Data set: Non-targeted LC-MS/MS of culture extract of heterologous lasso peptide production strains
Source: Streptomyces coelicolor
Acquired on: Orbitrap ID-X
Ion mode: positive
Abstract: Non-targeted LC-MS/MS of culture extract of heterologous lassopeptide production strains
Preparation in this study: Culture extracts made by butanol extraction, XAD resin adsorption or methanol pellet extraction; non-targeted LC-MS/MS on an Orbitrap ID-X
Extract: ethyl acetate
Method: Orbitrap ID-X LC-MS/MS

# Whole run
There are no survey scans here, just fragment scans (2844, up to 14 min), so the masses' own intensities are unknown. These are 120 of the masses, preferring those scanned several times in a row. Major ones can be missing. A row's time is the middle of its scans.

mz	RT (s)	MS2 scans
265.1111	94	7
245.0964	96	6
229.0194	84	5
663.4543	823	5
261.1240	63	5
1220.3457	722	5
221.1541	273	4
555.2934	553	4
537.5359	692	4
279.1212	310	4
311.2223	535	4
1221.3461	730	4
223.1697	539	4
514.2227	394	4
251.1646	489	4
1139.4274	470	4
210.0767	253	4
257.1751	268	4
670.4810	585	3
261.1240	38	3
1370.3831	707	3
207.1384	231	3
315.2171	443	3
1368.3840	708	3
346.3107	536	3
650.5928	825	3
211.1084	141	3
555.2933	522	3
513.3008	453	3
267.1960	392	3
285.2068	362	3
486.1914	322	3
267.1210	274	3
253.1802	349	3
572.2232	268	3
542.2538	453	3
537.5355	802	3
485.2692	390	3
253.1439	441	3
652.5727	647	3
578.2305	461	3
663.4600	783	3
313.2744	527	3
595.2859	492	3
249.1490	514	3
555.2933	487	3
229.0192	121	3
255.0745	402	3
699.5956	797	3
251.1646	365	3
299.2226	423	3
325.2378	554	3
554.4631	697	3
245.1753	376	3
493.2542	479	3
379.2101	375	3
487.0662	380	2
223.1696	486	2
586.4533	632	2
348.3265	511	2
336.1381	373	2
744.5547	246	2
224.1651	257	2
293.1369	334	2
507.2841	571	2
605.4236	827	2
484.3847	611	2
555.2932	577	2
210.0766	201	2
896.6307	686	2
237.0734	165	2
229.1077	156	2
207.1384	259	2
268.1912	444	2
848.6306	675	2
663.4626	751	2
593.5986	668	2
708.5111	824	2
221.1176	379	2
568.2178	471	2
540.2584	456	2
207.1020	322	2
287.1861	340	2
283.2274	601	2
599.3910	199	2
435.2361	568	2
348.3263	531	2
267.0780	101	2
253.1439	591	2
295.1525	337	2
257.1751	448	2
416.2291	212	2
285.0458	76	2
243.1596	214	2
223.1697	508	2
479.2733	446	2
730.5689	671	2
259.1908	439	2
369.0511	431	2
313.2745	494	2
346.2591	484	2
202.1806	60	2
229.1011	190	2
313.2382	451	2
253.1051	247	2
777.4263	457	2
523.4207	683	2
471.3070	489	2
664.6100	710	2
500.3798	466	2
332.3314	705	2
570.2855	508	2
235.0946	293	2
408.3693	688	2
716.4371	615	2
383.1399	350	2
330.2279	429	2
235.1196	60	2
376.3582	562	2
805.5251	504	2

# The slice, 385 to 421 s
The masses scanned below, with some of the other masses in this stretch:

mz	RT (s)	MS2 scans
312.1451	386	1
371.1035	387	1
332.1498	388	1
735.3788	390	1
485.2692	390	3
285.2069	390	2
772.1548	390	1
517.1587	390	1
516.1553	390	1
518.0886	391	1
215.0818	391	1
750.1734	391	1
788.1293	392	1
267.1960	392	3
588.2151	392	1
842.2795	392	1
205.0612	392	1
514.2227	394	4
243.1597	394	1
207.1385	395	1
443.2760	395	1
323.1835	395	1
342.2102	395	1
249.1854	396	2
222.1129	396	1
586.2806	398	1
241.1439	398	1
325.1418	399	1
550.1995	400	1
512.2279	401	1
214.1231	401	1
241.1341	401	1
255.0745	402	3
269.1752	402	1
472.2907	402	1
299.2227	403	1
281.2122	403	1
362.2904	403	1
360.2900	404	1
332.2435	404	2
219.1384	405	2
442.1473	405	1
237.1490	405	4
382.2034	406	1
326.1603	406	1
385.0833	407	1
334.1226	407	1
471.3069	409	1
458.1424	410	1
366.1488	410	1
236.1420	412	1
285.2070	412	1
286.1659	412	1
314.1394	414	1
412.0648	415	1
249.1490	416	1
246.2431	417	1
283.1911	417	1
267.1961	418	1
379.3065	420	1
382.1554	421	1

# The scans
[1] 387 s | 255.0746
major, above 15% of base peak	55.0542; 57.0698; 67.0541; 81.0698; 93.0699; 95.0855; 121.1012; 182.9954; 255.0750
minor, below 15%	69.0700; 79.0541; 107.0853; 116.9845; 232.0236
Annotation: Ion formula C12H12N2NaO3+; adduct and structure open. Likely class: Diazanaphthalenes. Another ion of the same compound would help confirm this.
Annotated peaks: 55.0542: C4H7+ | 57.0698: C4H9+ | 67.0541: C5H7+ | 69.0700: C5H9+ | 79.0541: C6H7+ | 81.0698: C6H9+ | 93.0699: C7H9+ | 107.0853: C8H11+ | 255.0750: precursor

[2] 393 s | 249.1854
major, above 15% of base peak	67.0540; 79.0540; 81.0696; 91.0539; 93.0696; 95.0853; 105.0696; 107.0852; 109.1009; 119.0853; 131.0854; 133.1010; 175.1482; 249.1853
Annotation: Ion formula C16H25O2+; adduct and structure open. This scan alone may not settle the call.
Annotated peaks: 67.0540: C5H7+ | 79.0540: C6H7+ | 81.0696: C6H9+ | 91.0539: C7H7+ | 93.0696: C7H9+ | 95.0853: C7H11+ | 105.0696: C8H9+ | 107.0852: C8H11+ | 109.1009: C8H13+ | 119.0853: C9H11+ | 131.0854: C10H11+ | 133.1010: C10H13+ | 175.1482: C13H19+ (loss of C3H6O2) | 249.1853: precursor

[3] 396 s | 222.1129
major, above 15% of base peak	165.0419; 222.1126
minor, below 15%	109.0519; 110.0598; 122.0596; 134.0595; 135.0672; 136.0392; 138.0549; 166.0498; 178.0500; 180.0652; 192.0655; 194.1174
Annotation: Likely formula C12H15NO3 ([M+H]+, ion C12H16NO3+).
Annotated peaks: 109.0519: C6H7NO+• | 110.0598: C6H8NO+ | 122.0596: C7H8NO+ | 134.0595: C8H8NO+ (loss of C4H8O2) | 136.0392: C7H6NO2+ (loss of C5H10O) | 138.0549: C7H8NO2+ (loss of C5H8O) | 165.0419: C8H7NO3+• | 166.0498: C8H8NO3+ (loss of C4H8) | 178.0500: C9H8NO3+ (loss of C3H8) | 180.0652: C9H10NO3+ (loss of C3H6) | 192.0655: C10H10NO3+ (loss of C2H6) | 194.1174: C11H16NO2+ (loss of CO) | 222.1126: precursor

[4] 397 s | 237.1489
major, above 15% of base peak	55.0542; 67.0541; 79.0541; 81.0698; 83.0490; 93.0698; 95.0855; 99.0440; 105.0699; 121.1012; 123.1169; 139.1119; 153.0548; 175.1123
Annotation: Ion formula C14H21O3+; adduct and structure open.
Annotated peaks: 55.0542: C4H7+ | 67.0541: C5H7+ | 79.0541: C6H7+ | 81.0698: C6H9+ | 83.0490: C5H7O+ | 93.0698: C7H9+ | 95.0855: C7H11+ | 99.0440: C5H7O2+ | 105.0699: C8H9+ | 121.1012: C9H13+ | 123.1169: C9H15+ | 139.1119: C9H15O+ (loss of C5H6O2) | 153.0548: C8H9O3+ (loss of C6H12) | 175.1123: C12H15O+ (loss of C2H6O2)

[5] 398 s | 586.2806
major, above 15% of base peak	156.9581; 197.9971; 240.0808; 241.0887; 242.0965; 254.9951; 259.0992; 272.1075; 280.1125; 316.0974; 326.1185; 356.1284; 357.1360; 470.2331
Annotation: Formula candidates: C27H44N3O9S+, score 0.12. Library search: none.

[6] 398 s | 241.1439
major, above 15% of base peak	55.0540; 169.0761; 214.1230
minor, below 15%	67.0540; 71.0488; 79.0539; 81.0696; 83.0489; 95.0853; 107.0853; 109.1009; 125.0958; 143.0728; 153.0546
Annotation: Ion formula probably C13H21O4+. This spectrum alone may not be enough to confirm it. Much of the strong signal is not assigned to this ion.

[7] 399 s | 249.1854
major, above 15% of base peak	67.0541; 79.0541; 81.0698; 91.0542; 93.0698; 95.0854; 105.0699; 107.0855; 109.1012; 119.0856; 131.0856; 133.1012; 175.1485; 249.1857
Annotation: Ion formula C16H25O2+; adduct and structure open.
Annotated peaks: 67.0541: C5H7+ | 79.0541: C6H7+ | 81.0698: C6H9+ | 91.0542: C7H7+ | 93.0698: C7H9+ | 95.0854: C7H11+ | 105.0699: C8H9+ | 107.0855: C8H11+ | 109.1012: C8H13+ | 119.0856: C9H11+ | 131.0856: C10H11+ | 133.1012: C10H13+ | 175.1485: C13H19+ (loss of C3H6O2) | 249.1857: precursor

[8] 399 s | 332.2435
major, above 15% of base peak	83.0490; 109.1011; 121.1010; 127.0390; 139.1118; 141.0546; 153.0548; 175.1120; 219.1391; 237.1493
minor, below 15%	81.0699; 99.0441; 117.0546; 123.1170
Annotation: Ion formula probably C17H34NO5+.
Annotated peaks: 81.0699: C6H9+ | 83.0490: C5H7O+ | 99.0441: C5H7O2+ | 109.1011: C8H13+ | 117.0546: C5H9O3+ | 121.1010: C9H13+ | 123.1170: C9H15+ | 127.0390: C6H7O3+ | 139.1118: C9H15O+ | 141.0546: C7H9O3+ | 153.0548: C8H9O3+ | 175.1120: C12H15O+ | 237.1493: C14H21O3+

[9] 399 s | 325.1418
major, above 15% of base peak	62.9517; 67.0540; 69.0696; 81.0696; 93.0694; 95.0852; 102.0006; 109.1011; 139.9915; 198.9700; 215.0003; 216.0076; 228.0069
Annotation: Small ions: 109.1011 C8H13+, 95.0852 C7H11+, 93.0694 C7H9+, 81.0696 C6H9+, 69.0696 C5H9+, 67.0540 C5H7+. No confident formula. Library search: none.

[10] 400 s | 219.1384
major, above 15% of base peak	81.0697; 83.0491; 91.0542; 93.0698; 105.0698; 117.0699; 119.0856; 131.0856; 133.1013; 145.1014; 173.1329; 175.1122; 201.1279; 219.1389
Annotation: Ion formula C14H19O2+; adduct and structure open.
Annotated peaks: 81.0697: C6H9+ | 83.0491: C5H7O+ | 91.0542: C7H7+ | 93.0698: C7H9+ | 105.0698: C8H9+ | 117.0699: C9H9+ | 119.0856: C9H11+ | 131.0856: C10H11+ (loss of C4H8O2) | 133.1013: C10H13+ (loss of C4H6O2) | 145.1014: C11H13+ (loss of C3H6O2) | 173.1329: C13H17+ (loss of CH2O2) | 175.1122: C12H15O+ (loss of C2H4O) | 201.1279: C14H17O+ (loss of H2O) | 219.1389: precursor

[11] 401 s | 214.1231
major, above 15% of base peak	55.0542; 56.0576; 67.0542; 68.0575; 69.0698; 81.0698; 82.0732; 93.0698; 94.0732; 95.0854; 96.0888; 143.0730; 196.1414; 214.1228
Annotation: Ion formula C14H16NO+; adduct and structure open.
Annotated peaks: 55.0542: C4H7+ | 67.0542: C5H7+ | 69.0698: C5H9+ | 81.0698: C6H9+ | 93.0698: C7H9+ | 95.0854: C7H11+ | 143.0730: C10H9N+• | 214.1228: precursor

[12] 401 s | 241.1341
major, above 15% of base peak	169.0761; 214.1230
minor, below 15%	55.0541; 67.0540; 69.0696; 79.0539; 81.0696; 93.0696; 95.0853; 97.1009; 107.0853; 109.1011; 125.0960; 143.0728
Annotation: Ion formula C15H17N2O+; adduct and structure open.
Annotated peaks: 55.0541: C4H7+ | 67.0540: C5H7+ | 81.0696: C6H9+ | 93.0696: C7H9+ | 95.0853: C7H11+ | 107.0853: C8H11+ | 125.0960: C8H13O+ | 143.0728: C10H9N+• | 169.0761: C11H9N2+ (loss of C4H8O) | 214.1230: C14H16NO+ (loss of HCN)

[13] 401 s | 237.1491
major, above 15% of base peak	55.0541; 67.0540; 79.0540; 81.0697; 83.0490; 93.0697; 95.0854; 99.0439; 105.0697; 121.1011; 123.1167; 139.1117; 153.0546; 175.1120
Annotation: Ion formula C14H21O3+; adduct and structure open.
Annotated peaks: 55.0541: C4H7+ | 67.0540: C5H7+ | 79.0540: C6H7+ | 81.0697: C6H9+ | 83.0490: C5H7O+ | 93.0697: C7H9+ | 95.0854: C7H11+ | 99.0439: C5H7O2+ | 105.0697: C8H9+ | 121.1011: C9H13+ | 123.1167: C9H15+ | 139.1117: C9H15O+ (loss of C5H6O2) | 153.0546: C8H9O3+ (loss of C6H12) | 175.1120: C12H15O+ (loss of C2H6O2)

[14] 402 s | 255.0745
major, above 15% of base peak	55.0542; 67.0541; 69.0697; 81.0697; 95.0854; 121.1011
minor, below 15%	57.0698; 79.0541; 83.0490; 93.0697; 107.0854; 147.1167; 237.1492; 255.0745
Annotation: Ion formula C12H12N2NaO3+; adduct and structure open. Another ion of the same compound would help confirm this.

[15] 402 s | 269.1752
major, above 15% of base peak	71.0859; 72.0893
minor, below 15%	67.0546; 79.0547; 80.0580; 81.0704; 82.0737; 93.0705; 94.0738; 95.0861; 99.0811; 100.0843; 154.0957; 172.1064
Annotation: Ion formula C15H25O4+; adduct and structure open.
Annotated peaks: 67.0546: C5H7+ | 71.0859: C5H11+ | 79.0547: C6H7+ | 81.0704: C6H9+ | 93.0705: C7H9+ | 95.0861: C7H11+ | 99.0811: C6H11O+

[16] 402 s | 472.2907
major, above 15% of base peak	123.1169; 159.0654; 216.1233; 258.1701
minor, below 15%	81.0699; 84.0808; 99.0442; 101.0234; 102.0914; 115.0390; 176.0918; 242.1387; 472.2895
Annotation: Formula candidates: C24H42NO8+, score 0.82. Under C24H42NO8+: assigned product ions: 258.1701 C13H24NO4+, 216.1233 C10H18NO4+, 159.0654 C7H11O4+, 123.1169 C9H15+, 115.0390 C5H7O3+, 101.0234 C4H5O3+, 81.0699 C6H9+. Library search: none.

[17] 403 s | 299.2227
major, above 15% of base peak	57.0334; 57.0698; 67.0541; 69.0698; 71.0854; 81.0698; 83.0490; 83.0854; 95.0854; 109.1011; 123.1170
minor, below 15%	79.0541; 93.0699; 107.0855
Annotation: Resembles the [M+H-H2O]+ spectrum of MG 12:0 (m/z 257.2111); the precursor differs by +C2H2O. Ion formula C17H31O4+. Treat the relationship as a lead only.
Annotated peaks: 57.0334: C3H5O+ | 57.0698: C4H9+ | 67.0541: C5H7+ | 69.0698: C5H9+ | 71.0854: C5H11+ | 79.0541: C6H7+ | 81.0698: C6H9+ | 83.0854: C6H11+ | 93.0699: C7H9+ | 95.0854: C7H11+ | 107.0855: C8H11+ | 109.1011: C8H13+ | 123.1170: C9H15+

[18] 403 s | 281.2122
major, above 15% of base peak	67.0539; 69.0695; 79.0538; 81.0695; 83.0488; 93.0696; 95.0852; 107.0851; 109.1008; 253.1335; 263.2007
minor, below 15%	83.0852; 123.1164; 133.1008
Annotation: Ion formula C17H29O3+; adduct and structure open.
Annotated peaks: 67.0539: C5H7+ | 69.0695: C5H9+ | 79.0538: C6H7+ | 81.0695: C6H9+ | 83.0488: C5H7O+ | 83.0852: C6H11+ | 93.0696: C7H9+ | 95.0852: C7H11+ | 107.0851: C8H11+ | 109.1008: C8H13+ | 123.1164: C9H15+ | 133.1008: C10H13+ | 263.2007: C17H27O2+ (loss of H2O)

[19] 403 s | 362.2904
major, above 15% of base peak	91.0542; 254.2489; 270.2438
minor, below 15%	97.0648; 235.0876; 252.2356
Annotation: Small ions: 97.0648 C6H9O+, 91.0542 C7H7+. Often a marker: 91.0542 (benzyl or tropylium); isomers are possible. Formula candidates: C19H40NO5+, score 0.25. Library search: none.

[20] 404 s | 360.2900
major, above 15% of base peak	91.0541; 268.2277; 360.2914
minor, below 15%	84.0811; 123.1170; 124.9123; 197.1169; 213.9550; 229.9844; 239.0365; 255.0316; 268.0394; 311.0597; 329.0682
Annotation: Ion formula C23H38NO2+; adduct and structure open.
Annotated peaks: 84.0811: C5H10N+ | 91.0541: C7H7+ | 123.1170: C9H15+ | 268.2277: C16H30NO2+ (loss of C7H8) | 360.2914: precursor
Candidates, with the chance of each: benzyl-dimethyl-(11-prop-2-enoyloxyundecyl)azanium, C=CC(=O)OCCCCCCCCCCC[N+](C)(C)Cc1ccccc1 as [M]+ (0.28) | CC(=O)N(CCC1(CCC(C)C)CCOC(C)(C)C1)Cc1ccccc1 as [M+H]+ (0.09) | CCC(=O)N(CCC1(C(C)C)CCOC(C)(CC)C1)Cc1ccccc1 as [M+H]+ (0.08) | something else (0.55)

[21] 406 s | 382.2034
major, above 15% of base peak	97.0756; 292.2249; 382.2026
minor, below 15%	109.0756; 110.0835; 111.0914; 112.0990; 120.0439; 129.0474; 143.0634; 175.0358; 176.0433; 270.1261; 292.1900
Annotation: Small ions: 109.0756 C6H9N2+, 97.0756 C5H9N2+. No confident formula. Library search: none.

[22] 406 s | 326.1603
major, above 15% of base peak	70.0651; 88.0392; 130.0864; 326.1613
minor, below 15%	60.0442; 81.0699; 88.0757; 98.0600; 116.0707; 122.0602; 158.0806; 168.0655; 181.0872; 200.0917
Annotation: Ion formula probably C16H24NO6+. Likely class: Carboxylic acids and derivatives.
Annotated peaks: 60.0442: C2H6NO+ | 70.0651: C4H8N+ | 81.0699: C6H9+ | 88.0392: C3H6NO2+ | 98.0600: C5H8NO+ | 116.0707: C5H10NO2+ | 130.0864: C6H12NO2+ | 326.1613: precursor

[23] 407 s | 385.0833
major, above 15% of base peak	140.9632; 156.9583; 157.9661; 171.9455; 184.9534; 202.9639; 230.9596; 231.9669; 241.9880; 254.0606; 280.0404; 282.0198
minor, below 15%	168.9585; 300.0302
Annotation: Likely inorganic or metal-containing ion.

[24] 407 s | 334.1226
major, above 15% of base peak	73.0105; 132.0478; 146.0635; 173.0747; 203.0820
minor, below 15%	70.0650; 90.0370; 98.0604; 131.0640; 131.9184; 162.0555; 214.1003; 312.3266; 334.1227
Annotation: Likely formula C16H19N3O3S ([M+H]+, ion C16H20N3O3S+).
Annotated peaks: 70.0650: C4H8N+ | 73.0105: C3H5S+ | 90.0370: C3H8NS+ | 98.0604: C5H8NO+ | 131.0640: C5H11N2S+ | 132.0478: C5H10NOS+ | 146.0635: C6H12NOS+ | 162.0555: C9H8NO2+ | 173.0747: C7H13N2OS+ | 203.0820: C11H11N2O2+ | 214.1003: C9H16N3OS+ | 334.1227: precursor

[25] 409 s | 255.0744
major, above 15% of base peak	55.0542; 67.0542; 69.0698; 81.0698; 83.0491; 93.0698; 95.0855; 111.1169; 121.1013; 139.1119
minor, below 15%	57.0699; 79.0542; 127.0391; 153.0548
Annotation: Tentatively nalidixic acid, CCn1cc(C(=O)O)c(=O)c2ccc(C)nc21 (C12H12N2O3, [M+Na]+). Another ion of the same compound would help confirm this.
Annotated peaks: 55.0542: C4H7+ | 57.0699: C4H9+ | 67.0542: C5H7+ | 69.0698: C5H9+ | 79.0542: C6H7+ | 81.0698: C6H9+ | 83.0491: C5H7O+ | 93.0698: C7H9+ | 127.0391: C6H7O3+ | 153.0548: C8H9O3+

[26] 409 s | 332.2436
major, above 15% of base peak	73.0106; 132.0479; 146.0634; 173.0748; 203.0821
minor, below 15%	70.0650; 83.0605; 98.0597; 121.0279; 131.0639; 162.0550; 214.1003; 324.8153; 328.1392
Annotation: Small ions: 98.0597 C5H8NO+, 83.0605 C4H7N2+, 70.0650 C4H8N+. No confident formula. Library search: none.

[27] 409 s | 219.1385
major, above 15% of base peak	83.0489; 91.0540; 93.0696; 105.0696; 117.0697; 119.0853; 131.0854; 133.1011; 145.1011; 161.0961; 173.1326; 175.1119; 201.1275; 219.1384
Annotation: Ion formula C14H19O2+; adduct and structure open.
Annotated peaks: 83.0489: C5H7O+ | 91.0540: C7H7+ | 93.0696: C7H9+ | 105.0696: C8H9+ | 117.0697: C9H9+ | 119.0853: C9H11+ | 131.0854: C10H11+ (loss of C4H8O2) | 133.1011: C10H13+ (loss of C4H6O2) | 145.1011: C11H13+ (loss of C3H6O2) | 161.0961: C11H13O+ (loss of C3H6O) | 173.1326: C13H17+ (loss of CH2O2) | 175.1119: C12H15O+ (loss of C2H4O) | 201.1275: C14H17O+ (loss of H2O) | 219.1384: precursor

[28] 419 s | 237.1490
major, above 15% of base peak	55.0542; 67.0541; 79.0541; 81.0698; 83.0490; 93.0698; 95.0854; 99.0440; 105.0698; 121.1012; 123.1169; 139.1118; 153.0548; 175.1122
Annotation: Ion formula C14H21O3+; adduct and structure open.
Annotated peaks: 55.0542: C4H7+ | 67.0541: C5H7+ | 79.0541: C6H7+ | 81.0698: C6H9+ | 83.0490: C5H7O+ | 93.0698: C7H9+ | 95.0854: C7H11+ | 99.0440: C5H7O2+ | 105.0698: C8H9+ | 121.1012: C9H13+ | 123.1169: C9H15+ | 139.1118: C9H15O+ (loss of C5H6O2) | 153.0548: C8H9O3+ (loss of C6H12) | 175.1122: C12H15O+ (loss of C2H6O2)

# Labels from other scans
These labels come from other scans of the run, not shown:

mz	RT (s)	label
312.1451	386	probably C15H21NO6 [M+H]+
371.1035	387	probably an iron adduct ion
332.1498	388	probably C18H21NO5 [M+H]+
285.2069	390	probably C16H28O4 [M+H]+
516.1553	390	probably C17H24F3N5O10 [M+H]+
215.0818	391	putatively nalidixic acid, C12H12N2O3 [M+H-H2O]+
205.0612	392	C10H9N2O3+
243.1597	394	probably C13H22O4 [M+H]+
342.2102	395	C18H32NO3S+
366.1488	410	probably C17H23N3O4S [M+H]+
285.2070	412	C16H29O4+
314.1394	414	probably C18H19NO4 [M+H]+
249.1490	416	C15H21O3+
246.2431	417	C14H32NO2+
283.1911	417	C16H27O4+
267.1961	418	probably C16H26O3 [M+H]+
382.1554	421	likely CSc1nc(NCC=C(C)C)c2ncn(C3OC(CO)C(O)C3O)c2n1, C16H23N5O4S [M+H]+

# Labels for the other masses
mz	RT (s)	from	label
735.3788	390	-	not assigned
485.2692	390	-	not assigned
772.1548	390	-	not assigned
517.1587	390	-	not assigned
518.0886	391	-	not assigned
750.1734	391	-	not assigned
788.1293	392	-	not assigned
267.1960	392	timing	probably [M+H-H2O]+ of the molecule that gives 285.2069 (C16H28O4)
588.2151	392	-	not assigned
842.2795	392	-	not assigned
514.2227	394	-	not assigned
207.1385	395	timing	probably [M+H-2H2O]+ of the molecule that gives 243.1597 (C13H22O4)
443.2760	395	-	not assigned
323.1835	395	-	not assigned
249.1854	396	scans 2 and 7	probably C16H25O2+
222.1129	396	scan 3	probably C12H15NO3 [M+H]+
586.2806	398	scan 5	not assigned
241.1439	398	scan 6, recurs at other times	tentatively C13H21O4+ (the spectrum may be mixed) (perhaps background, or a peak's tail)
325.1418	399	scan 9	not assigned
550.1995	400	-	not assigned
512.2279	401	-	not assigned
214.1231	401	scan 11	C14H16NO+
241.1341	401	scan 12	C15H17N2O+
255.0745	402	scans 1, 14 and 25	tentatively nalidixic acid, C12H12N2O3 [M+Na]+
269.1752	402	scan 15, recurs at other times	C15H25O4+ (perhaps background, or a peak's tail)
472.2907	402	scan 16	not assigned
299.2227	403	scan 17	C17H31O4+
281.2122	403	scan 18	C17H29O3+
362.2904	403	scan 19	not assigned
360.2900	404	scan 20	C23H38NO2+
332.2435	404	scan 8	tentatively C17H34NO5+
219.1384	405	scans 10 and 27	C14H19O2+
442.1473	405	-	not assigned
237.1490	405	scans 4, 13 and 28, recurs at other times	C14H21O3+ (perhaps background, or a peak's tail)
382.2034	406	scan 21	not assigned
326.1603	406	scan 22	tentatively C16H24NO6+
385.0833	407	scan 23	probably an inorganic or metal-containing ion
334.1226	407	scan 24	probably C16H19N3O3S [M+H]+
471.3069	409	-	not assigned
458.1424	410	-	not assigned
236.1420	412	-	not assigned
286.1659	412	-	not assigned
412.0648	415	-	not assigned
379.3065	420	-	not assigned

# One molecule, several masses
- At 390 s, 2 masses probably come from one molecule, C16H28O4: 285.2069 [M+H]+ and 267.1960 [M+H-H2O]+.
- At 394 s, 2 masses probably come from one molecule, C13H22O4: 243.1597 [M+H]+ and 207.1385 [M+H-2H2O]+.